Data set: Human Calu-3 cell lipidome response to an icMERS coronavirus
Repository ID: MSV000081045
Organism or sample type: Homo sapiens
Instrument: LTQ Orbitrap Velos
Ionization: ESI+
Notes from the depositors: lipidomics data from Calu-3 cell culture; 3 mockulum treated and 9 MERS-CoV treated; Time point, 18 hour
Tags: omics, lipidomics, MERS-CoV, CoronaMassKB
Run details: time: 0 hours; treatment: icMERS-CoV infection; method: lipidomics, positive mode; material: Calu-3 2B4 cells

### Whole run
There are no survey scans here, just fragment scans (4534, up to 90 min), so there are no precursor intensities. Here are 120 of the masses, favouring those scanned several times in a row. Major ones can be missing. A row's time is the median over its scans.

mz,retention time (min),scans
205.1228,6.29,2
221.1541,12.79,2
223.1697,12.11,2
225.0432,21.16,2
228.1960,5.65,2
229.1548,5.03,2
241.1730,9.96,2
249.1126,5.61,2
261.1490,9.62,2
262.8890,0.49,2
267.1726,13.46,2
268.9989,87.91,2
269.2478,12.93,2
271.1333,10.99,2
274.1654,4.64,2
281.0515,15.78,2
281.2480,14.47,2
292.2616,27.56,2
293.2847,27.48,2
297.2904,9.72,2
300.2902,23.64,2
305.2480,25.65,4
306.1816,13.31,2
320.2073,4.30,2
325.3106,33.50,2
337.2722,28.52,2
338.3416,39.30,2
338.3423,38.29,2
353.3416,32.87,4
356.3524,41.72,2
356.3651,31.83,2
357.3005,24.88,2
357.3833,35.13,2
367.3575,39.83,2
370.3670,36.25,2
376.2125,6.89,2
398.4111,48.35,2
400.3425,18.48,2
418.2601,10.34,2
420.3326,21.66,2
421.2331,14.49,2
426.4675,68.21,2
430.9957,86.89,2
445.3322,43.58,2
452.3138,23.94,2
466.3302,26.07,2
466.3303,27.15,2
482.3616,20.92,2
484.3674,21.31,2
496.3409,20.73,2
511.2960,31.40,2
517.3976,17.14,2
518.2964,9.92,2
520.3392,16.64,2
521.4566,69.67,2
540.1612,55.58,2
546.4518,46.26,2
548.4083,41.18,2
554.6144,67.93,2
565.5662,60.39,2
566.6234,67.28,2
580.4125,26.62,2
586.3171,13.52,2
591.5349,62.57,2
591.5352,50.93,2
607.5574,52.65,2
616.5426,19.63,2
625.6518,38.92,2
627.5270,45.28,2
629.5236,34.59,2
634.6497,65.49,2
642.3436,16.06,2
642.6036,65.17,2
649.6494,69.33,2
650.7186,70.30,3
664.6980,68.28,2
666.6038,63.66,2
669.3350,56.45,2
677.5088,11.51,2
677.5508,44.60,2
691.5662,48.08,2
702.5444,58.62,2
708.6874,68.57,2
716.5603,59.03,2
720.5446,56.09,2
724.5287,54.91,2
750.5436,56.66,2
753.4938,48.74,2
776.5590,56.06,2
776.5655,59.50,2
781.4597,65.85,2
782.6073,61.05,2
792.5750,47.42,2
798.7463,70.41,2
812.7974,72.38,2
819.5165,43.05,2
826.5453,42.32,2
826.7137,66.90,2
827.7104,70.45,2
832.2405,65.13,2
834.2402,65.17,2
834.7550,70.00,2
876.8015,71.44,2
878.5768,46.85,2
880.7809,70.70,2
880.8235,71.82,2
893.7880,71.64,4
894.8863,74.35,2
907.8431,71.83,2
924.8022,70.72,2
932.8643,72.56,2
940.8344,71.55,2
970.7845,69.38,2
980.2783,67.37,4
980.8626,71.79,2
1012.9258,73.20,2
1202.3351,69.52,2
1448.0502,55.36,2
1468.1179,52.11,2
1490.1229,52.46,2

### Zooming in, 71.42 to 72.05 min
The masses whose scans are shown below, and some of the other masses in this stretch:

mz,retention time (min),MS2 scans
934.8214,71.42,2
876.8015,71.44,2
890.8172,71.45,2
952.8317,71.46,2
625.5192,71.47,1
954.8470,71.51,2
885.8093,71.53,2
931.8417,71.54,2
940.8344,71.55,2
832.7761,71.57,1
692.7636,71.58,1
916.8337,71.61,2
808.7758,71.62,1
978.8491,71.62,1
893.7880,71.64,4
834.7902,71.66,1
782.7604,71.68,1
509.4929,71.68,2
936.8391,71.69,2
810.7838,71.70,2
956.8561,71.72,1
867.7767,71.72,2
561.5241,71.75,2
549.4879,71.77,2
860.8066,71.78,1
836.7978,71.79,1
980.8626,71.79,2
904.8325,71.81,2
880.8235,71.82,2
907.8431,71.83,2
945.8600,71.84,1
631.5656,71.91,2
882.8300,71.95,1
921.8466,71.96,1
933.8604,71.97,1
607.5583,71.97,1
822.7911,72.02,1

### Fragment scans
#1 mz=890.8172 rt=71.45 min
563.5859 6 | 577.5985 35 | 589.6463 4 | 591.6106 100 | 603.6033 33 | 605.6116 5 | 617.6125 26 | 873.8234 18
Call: The ion is C56H108NO6+. Class: Glycerolipids. This scan alone may not settle the call.

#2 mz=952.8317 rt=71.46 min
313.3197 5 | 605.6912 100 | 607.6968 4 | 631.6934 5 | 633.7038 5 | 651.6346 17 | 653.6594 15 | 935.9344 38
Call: Ion formula probably C61H110NO6+. This scan alone may not settle the call.

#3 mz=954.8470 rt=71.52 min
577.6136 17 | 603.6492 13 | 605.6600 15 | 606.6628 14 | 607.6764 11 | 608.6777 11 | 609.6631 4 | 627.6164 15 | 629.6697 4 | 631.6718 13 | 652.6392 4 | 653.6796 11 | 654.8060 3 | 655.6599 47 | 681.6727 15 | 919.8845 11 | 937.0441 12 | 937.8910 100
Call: Ion formula probably C61H112NO6+.

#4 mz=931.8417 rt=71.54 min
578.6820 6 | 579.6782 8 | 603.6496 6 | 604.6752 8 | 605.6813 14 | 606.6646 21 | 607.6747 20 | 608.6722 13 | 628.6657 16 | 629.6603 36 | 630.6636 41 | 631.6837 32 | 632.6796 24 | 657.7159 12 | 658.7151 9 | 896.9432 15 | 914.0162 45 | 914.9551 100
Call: Ion formula probably C58H111N2O6+. Another ion of the same compound would help confirm this.

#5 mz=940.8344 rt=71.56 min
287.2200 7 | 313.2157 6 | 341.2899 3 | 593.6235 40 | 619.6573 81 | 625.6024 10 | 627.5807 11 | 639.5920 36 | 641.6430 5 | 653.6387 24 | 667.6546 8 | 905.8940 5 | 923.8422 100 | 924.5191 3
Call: Ion formula probably C60H110NO6+.

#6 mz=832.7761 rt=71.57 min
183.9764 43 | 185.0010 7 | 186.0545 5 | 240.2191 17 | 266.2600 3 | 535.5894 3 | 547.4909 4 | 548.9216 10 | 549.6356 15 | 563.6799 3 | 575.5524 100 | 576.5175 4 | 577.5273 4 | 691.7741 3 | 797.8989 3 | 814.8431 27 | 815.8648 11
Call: Ion formula probably C53H102NO5+. This scan alone may not settle the call.

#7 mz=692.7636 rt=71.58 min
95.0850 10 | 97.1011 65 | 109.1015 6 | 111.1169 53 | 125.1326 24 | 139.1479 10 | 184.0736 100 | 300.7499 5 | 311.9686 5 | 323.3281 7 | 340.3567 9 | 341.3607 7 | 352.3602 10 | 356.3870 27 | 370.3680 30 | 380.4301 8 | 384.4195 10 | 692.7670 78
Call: By mass alone: 139.1479 C10H19+, 125.1326 C9H17+, 111.1169 C8H15+, 97.1011 C7H13+, 95.0850 C7H11+.

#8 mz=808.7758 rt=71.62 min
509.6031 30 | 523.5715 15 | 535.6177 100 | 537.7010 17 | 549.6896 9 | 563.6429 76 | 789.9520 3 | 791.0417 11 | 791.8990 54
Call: Ion formula probably C51H102NO5+.

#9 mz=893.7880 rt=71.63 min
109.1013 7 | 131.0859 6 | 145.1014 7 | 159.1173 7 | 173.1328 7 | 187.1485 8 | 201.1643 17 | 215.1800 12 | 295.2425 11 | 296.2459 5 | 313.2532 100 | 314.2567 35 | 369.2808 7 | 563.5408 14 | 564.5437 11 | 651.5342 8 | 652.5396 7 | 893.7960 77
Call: By mass alone: 173.1328 C13H17+, 159.1173 C12H15+, 145.1014 C11H13+, 131.0859 C10H11+, 109.1013 C8H13+.

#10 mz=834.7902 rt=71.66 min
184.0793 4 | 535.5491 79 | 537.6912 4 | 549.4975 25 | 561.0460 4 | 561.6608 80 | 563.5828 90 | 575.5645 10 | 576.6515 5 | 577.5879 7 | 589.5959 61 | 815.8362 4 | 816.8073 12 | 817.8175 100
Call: Ion formula probably C53H104NO5+.

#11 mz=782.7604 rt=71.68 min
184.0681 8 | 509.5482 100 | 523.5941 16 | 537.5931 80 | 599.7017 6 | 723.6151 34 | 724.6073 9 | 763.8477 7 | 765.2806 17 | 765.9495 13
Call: Ion formula probably C49H100NO5+. This scan alone may not settle the call.

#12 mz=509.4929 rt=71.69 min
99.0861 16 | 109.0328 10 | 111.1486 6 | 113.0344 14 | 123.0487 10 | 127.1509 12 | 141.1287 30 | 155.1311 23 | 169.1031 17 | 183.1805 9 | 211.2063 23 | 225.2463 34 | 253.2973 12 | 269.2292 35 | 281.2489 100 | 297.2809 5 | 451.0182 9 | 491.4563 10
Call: Ion formula probably C33H65O3+. Some main peaks are unassigned, so the spectrum may be mixed.

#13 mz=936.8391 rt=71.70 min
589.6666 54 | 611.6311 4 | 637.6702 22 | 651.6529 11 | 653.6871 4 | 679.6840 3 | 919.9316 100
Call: Ion formula probably C61H110NO5+. This scan alone may not settle the call.

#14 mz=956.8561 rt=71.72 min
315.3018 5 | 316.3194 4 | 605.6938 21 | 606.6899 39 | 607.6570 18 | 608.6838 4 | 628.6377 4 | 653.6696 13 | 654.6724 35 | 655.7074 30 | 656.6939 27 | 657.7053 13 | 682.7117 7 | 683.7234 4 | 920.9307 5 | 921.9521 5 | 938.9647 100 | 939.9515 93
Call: Ion formula probably C61H112NO6+. What was isolated is the M+2 isotope of that ion.

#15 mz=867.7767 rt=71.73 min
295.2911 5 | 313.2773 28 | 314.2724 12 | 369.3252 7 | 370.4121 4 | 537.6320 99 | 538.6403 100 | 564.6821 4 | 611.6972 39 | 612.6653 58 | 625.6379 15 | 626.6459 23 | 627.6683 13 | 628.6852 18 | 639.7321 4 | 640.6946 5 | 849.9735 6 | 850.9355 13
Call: Ion formula probably C57H103O5+. This scan alone may not settle the call.

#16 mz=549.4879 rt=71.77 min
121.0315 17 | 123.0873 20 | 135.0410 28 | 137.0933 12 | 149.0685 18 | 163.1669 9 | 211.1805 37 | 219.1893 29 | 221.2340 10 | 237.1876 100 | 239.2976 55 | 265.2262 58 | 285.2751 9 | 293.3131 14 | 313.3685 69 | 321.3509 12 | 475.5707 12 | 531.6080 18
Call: The ion is C35H65O4+. This scan alone may not settle the call.

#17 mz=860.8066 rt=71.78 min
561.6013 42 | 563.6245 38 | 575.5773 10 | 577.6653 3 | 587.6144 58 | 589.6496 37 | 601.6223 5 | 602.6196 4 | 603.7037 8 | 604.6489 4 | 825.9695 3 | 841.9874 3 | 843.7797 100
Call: Neutral losses: NH3 to 843.7797. Ion formula probably C55H106NO5+.
Structure candidates for C55H102O5 [M+NH4]+, most likely first:
- 3,4,5-trihexadecoxybenzoic acid, CCCCCCCCCCCCCCCCOc1cc(C(=O)O)cc(OCCCCCCCCCCCCCCCC)c1OCCCCCCCCCCCCCCCC (0.25)
- none of these (0.75)

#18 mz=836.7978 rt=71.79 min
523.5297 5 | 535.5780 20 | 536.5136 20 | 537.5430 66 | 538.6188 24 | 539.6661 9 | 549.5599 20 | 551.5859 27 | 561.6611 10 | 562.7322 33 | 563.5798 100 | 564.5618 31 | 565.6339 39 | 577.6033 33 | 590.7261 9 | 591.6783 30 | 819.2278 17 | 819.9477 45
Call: Ion formula probably C53H104NO5+. What was isolated is the M+2 isotope of that ion.

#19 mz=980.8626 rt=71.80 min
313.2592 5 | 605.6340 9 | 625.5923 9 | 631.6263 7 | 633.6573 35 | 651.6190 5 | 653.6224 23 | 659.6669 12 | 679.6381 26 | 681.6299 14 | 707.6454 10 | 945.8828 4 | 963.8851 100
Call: Ion formula probably C63H114NO6+. This scan alone may not settle the call.

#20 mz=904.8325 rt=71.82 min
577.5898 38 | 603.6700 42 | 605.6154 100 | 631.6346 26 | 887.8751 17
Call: Ion formula probably C57H110NO6+.

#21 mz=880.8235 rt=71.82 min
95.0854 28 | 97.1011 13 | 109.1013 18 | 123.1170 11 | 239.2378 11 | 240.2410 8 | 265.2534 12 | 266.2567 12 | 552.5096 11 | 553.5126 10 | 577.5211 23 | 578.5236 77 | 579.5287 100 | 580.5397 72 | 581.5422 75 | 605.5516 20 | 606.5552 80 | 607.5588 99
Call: Ion formula probably C55H108NO6+. What was isolated is the M+2 isotope of that ion.

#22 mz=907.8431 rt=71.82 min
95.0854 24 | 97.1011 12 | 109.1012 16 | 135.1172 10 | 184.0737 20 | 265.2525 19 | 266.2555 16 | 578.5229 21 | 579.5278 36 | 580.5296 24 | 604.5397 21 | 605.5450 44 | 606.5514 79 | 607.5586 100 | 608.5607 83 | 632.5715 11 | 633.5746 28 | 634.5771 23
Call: The ion is C56H111N2O6+. Another ion of the same compound would help confirm this.

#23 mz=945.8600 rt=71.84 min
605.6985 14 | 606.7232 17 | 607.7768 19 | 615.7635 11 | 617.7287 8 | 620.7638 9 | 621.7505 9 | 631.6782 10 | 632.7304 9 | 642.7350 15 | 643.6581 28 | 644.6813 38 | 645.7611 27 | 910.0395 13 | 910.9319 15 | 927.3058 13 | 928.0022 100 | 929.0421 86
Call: Ion formula probably C59H113N2O6+. Another ion of the same compound would help confirm this.

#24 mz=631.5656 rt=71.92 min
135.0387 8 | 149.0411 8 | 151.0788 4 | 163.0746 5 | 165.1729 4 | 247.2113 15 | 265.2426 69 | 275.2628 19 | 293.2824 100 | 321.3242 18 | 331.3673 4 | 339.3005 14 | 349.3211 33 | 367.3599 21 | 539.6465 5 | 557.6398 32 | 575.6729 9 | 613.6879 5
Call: Ion formula probably C41H75O4+. This scan alone may not settle the call.

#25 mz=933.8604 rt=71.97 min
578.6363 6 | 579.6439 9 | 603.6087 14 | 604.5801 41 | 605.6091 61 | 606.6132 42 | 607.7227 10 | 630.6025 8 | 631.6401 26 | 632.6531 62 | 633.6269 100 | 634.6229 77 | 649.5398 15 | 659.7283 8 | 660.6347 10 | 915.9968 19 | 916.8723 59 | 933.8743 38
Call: Ion formula probably C58H113N2O6+. This scan alone may not settle the call.

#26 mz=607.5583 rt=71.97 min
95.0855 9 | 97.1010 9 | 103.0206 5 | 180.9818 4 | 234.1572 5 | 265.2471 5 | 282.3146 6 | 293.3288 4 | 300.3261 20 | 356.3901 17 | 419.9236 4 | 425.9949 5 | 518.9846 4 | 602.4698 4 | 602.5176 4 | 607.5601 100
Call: Ion formula probably C39H73O4+. What was isolated is the M+2 isotope of that ion.

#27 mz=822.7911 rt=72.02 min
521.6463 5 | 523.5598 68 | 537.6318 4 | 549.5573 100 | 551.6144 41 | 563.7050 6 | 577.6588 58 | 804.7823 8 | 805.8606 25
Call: Ion formula probably C52H104NO5+.

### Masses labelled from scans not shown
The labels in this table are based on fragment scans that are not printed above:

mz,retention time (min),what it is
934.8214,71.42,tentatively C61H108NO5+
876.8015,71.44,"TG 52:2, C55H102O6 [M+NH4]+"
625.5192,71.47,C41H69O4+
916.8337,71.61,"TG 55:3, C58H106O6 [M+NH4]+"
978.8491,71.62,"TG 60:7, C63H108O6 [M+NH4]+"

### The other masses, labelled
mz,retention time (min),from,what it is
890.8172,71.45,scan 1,probably C56H108NO6+
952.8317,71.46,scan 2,tentatively C61H110NO6+
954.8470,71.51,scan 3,tentatively C61H112NO6+
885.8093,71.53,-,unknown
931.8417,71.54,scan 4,tentatively C58H111N2O6+
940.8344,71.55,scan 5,tentatively C60H110NO6+
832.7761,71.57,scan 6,tentatively C53H102NO5+
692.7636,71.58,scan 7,unknown
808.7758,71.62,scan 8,tentatively C51H102NO5+
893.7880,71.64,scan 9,unknown
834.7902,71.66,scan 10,tentatively C53H104NO5+
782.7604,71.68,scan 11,tentatively C49H100NO5+
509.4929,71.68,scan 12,tentatively C33H65O3+ (the spectrum may be mixed)
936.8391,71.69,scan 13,tentatively C61H110NO5+
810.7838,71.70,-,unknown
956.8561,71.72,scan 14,perhaps an isotope peak of C61H112NO6+
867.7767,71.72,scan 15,tentatively C57H103O5+
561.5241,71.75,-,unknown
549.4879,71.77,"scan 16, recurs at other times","probably C35H65O4+ (perhaps background, or a peak's tail)"
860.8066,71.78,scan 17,tentatively C55H106NO5+
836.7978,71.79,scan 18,perhaps an isotope peak of C53H104NO5+
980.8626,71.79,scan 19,tentatively C63H114NO6+
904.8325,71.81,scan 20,tentatively C57H110NO6+
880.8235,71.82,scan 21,perhaps an isotope peak of C55H108NO6+
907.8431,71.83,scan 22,probably C56H111N2O6+
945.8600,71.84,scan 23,tentatively C59H113N2O6+
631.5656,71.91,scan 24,tentatively C41H75O4+
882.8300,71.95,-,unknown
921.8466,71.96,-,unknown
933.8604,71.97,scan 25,tentatively C58H113N2O6+
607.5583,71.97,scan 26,perhaps an isotope peak of C39H73O4+
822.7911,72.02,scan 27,tentatively C52H104NO5+